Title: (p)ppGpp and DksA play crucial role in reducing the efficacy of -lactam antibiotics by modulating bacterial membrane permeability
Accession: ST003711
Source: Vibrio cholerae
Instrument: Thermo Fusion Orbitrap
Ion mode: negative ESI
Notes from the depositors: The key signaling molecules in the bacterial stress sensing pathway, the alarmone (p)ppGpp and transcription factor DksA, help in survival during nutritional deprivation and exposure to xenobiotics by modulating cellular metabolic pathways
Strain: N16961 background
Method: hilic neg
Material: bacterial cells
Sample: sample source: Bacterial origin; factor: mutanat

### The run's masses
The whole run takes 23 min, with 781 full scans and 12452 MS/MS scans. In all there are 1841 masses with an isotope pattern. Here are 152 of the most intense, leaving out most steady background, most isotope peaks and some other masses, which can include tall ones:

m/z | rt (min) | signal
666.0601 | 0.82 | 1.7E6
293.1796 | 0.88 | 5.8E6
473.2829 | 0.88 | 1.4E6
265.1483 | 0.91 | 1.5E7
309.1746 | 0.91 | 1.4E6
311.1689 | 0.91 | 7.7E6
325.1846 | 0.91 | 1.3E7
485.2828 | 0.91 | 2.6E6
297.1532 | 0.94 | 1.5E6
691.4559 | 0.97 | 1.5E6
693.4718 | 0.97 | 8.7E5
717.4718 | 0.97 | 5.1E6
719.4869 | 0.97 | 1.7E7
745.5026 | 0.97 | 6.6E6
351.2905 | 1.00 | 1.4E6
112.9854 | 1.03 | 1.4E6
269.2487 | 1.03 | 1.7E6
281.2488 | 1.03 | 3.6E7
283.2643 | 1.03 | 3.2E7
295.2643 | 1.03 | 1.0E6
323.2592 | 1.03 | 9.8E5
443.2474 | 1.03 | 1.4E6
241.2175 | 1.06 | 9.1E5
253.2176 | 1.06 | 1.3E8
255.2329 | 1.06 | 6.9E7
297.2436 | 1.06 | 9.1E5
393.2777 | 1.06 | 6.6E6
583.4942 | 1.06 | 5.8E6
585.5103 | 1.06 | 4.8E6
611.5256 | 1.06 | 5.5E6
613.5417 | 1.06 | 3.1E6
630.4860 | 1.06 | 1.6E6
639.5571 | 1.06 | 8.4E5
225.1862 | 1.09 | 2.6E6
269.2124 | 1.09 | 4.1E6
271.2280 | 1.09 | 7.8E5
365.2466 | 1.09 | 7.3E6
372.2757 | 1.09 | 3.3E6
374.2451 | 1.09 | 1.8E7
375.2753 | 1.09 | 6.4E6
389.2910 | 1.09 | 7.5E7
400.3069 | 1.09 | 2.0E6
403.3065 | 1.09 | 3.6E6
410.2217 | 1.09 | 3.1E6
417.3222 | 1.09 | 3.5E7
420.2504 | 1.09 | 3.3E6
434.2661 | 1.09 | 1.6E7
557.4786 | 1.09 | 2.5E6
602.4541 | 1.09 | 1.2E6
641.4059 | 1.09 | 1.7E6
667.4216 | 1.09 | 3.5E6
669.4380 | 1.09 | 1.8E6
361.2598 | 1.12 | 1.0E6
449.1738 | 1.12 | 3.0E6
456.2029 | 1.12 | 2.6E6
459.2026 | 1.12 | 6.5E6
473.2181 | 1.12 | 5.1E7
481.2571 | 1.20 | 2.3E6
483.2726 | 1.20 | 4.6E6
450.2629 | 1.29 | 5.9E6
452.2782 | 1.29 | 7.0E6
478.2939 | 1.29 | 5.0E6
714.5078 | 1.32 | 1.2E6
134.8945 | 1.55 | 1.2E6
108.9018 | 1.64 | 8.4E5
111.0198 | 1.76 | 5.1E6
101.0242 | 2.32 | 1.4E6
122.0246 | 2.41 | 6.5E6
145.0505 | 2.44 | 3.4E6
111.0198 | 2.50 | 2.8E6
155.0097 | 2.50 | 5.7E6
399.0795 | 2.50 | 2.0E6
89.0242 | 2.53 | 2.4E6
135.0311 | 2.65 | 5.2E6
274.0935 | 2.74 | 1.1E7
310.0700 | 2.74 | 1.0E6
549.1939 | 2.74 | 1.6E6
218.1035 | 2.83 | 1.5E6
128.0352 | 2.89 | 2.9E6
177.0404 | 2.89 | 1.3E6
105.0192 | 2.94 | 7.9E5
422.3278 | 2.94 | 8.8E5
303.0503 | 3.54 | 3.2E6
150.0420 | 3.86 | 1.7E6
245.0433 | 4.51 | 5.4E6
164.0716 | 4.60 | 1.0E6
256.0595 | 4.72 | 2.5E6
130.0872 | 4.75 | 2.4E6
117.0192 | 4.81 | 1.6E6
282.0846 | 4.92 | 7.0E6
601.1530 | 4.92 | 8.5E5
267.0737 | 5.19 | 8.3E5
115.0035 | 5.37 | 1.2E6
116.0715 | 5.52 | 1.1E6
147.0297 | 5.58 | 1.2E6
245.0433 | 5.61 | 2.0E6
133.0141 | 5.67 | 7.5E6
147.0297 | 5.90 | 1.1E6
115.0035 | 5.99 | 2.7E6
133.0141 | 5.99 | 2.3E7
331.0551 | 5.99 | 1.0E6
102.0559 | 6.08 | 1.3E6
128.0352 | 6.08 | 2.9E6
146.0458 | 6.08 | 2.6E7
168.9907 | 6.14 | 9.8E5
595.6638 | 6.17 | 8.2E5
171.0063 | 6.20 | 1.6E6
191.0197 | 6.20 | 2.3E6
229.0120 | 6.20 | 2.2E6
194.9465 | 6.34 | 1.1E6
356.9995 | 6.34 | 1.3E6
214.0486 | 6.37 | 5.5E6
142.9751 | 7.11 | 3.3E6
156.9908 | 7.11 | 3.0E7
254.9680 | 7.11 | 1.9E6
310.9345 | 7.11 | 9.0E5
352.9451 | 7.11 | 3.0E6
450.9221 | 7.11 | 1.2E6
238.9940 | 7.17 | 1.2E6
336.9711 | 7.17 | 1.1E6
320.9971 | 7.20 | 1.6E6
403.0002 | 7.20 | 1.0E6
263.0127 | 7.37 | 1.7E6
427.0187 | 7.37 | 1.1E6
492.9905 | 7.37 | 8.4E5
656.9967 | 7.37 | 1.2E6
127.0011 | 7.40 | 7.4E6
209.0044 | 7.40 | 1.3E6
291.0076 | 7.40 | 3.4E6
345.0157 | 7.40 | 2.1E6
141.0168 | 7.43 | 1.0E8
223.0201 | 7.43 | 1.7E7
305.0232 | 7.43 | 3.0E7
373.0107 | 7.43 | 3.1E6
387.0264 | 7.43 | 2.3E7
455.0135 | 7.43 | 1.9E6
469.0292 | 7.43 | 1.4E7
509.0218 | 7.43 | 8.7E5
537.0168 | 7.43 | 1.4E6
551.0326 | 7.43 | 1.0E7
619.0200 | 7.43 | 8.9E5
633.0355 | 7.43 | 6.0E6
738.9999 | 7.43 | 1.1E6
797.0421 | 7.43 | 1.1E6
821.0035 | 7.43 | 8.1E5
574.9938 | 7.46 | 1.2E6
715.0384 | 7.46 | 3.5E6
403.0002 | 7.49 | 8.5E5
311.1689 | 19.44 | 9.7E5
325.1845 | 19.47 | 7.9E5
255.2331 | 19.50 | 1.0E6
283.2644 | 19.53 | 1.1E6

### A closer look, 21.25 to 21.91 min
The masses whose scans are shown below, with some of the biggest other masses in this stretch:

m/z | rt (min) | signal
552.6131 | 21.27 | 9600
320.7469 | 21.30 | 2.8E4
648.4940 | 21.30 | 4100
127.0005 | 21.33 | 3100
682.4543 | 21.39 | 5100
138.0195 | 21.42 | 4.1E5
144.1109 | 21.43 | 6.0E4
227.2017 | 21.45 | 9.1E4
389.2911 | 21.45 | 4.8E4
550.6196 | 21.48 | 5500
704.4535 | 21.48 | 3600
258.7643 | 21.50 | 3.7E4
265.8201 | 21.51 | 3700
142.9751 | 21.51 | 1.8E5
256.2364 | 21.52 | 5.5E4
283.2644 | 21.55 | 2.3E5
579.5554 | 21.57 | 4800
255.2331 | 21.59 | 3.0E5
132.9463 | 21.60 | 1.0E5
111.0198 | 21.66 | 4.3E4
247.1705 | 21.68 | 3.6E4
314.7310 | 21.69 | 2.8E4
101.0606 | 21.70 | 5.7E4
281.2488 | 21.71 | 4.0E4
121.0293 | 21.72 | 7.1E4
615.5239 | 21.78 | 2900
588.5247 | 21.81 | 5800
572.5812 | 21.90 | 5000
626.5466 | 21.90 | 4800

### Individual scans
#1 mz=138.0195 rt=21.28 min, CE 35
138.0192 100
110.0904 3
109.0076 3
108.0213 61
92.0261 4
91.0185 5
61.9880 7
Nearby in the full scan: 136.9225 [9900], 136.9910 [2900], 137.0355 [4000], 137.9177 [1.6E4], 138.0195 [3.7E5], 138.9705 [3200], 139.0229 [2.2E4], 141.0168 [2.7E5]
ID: The ion is C6H4NO3-.

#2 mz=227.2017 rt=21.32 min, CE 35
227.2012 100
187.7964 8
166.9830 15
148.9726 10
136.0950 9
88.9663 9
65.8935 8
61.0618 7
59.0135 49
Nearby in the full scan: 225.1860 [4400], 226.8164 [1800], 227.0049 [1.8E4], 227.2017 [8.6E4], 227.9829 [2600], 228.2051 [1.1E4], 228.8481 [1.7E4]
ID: The ion is C14H27O2-. A better scan would help confirm this.

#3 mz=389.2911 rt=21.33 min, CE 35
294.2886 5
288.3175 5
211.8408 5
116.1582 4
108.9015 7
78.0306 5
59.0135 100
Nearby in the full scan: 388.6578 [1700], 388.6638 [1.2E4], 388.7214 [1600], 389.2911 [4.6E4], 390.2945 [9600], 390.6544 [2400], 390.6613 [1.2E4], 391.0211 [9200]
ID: Tentative composition C21H41O6-.
Fragment ions:
  59.0135 C2H3O2-

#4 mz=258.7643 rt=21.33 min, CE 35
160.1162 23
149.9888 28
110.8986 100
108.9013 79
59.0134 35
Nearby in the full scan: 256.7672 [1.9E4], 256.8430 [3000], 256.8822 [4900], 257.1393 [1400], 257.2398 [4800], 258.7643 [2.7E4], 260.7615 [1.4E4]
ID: Likely inorganic or metal-containing ion. A better scan would help confirm this.

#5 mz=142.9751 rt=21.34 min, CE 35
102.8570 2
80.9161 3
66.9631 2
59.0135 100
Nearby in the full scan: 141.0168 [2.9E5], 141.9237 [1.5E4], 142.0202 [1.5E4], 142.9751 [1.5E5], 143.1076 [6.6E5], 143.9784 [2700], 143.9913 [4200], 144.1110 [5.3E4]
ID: Tentative composition C2H4ClO5-. Another ion of the same compound would help confirm this. The spectrum may be mixed.

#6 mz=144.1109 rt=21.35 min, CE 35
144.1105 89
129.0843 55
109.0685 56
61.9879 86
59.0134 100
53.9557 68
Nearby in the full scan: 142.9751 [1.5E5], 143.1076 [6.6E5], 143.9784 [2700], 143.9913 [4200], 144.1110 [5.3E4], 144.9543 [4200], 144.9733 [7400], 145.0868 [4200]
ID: The ion is C8H15O2-. What was isolated is the M+1 isotope of that ion.

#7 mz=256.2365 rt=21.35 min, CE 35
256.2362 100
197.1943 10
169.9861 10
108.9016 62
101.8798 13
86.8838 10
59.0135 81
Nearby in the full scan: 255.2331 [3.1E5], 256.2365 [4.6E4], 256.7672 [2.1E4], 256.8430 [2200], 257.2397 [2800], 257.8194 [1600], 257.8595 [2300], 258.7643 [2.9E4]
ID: The ion is C16H31O2-. What was isolated is the M+1 isotope of that ion.

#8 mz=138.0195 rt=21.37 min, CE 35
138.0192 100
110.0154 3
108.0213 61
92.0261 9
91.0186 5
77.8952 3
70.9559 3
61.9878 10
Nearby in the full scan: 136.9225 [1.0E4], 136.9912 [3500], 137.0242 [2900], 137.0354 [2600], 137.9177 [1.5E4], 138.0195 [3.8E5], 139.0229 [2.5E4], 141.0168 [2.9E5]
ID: The ion is C6H4NO3-.

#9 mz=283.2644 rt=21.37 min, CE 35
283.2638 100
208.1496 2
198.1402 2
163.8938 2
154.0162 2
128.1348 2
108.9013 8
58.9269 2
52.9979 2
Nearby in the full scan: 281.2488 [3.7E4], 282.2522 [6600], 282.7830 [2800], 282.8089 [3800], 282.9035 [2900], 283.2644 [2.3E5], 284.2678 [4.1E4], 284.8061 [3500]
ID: Tentative composition C18H35O2-.

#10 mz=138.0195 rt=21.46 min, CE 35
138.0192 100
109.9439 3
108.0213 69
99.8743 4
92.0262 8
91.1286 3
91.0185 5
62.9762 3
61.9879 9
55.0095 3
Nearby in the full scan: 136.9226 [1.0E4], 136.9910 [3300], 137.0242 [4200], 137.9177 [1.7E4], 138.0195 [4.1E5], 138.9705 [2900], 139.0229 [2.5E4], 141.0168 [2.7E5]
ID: The ion is C6H4NO3-.

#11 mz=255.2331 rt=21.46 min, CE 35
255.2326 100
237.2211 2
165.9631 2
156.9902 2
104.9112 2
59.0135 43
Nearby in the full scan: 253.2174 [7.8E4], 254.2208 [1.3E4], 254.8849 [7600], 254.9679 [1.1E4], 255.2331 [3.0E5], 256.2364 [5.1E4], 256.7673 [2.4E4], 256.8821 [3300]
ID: Likely formula C16H32O2 ([M-H]-, ion C16H31O2-).
Structure candidates for C16H32O2 [M-H]-, most likely first:
  tetradecan-2-yl acetate, CCCCCCCCCCCCC(C)OC(C)=O (0.05)
  tetradecan-6-yl acetate, CCCCCCCCC(CCCCC)OC(C)=O (0.04)
  tetradecan-7-yl acetate, CCCCCCCC(CCCCCC)OC(C)=O (0.04)
  other (0.87)
Fragment ions:
  59.0135 C2H3O2- (C14H28 lost)
  255.2326 precursor

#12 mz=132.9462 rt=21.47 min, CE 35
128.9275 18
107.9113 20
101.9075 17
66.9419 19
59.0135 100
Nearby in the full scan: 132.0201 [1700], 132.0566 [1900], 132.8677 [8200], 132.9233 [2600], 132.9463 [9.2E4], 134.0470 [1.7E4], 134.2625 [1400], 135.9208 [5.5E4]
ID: Likely inorganic or metal-containing ion.

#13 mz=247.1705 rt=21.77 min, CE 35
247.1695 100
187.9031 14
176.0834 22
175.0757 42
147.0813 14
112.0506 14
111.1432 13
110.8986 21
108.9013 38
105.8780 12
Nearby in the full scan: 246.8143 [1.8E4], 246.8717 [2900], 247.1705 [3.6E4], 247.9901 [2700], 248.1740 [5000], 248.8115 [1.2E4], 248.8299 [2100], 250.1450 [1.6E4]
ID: Tentative composition C16H23O2-.

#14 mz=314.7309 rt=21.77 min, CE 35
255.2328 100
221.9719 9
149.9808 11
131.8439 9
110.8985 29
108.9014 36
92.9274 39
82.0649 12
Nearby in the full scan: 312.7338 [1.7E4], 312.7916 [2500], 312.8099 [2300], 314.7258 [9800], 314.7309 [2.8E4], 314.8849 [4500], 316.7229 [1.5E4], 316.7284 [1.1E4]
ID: Likely inorganic or metal-containing ion.

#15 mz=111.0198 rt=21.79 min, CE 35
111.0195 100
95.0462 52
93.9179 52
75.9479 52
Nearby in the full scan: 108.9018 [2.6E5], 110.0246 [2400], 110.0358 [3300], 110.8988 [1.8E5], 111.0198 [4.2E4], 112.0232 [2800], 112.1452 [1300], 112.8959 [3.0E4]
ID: Tentative composition C4H3N2O2-. Some main peaks are unassigned, so the spectrum may be mixed. The spectrum may be mixed.

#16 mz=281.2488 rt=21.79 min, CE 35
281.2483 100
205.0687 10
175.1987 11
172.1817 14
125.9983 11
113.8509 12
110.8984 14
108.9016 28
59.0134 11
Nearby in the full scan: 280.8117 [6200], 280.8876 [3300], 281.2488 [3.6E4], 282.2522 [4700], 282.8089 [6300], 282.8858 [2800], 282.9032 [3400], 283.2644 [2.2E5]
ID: The ion is C18H33O2-. A better scan would help confirm this.

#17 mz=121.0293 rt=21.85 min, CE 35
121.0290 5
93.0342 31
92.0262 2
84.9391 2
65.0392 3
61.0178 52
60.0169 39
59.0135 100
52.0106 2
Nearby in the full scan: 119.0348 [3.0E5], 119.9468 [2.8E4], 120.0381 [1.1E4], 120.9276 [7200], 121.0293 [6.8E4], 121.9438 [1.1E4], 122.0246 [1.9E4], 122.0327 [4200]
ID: Likely formula C7H6O2 ([M-H]-, ion C7H5O2-).

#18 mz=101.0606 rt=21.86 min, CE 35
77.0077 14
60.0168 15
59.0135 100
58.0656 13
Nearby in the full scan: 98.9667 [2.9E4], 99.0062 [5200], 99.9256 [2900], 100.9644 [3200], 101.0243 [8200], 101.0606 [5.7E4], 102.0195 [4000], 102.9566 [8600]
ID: Likely formula C5H10O2 ([M-H]-, ion C5H9O2-). A better scan would help confirm this.
Fragment ions:
  59.0135 C2H3O2- (C3H6 lost)

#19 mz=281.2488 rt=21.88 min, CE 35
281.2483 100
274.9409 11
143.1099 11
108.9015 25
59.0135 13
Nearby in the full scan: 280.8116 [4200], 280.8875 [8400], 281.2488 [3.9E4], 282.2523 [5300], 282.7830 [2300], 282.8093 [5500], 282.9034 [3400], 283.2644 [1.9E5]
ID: Tentative composition C18H33O2-.

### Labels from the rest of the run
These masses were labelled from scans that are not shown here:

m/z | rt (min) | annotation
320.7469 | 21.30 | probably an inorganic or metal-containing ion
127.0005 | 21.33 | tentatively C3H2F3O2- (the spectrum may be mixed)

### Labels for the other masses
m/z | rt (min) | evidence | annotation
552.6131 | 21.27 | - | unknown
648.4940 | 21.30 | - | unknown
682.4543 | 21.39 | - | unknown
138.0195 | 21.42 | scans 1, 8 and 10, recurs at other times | probably C6H4NO3- (perhaps background, or a peak's tail)
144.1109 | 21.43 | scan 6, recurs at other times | perhaps an isotope peak of C8H15O2- (perhaps background, or a peak's tail)
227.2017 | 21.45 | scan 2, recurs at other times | probably C14H27O2- (perhaps background, or a peak's tail)
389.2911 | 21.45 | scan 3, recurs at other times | tentatively C21H41O6- (perhaps background, or a peak's tail)
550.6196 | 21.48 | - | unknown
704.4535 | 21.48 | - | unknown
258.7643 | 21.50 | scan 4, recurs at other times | probably an inorganic or metal-containing ion (perhaps background, or a peak's tail)
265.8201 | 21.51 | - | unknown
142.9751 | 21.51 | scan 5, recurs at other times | tentatively C2H4ClO5- (the spectrum may be mixed) (perhaps background, or a peak's tail)
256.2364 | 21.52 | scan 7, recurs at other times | perhaps an isotope peak of C16H31O2- (perhaps background, or a peak's tail)
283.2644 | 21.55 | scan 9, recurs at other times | tentatively C18H35O2- (perhaps background, or a peak's tail)
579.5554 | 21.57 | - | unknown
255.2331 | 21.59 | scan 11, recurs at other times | probably C16H32O2 [M-H]- (perhaps background, or a peak's tail)
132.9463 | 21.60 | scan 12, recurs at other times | probably an inorganic or metal-containing ion (perhaps background, or a peak's tail)
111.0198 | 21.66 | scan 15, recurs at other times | tentatively C4H3N2O2- (the spectrum may be mixed) (perhaps background, or a peak's tail)
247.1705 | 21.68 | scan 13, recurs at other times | tentatively C16H23O2- (perhaps background, or a peak's tail)
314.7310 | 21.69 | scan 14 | probably an inorganic or metal-containing ion
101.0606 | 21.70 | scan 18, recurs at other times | probably C5H10O2 [M-H]- (perhaps background, or a peak's tail)
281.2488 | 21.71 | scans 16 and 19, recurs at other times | probably C18H33O2- (perhaps background, or a peak's tail)
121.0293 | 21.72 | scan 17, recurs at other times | probably C7H6O2 [M-H]- (perhaps background, or a peak's tail)
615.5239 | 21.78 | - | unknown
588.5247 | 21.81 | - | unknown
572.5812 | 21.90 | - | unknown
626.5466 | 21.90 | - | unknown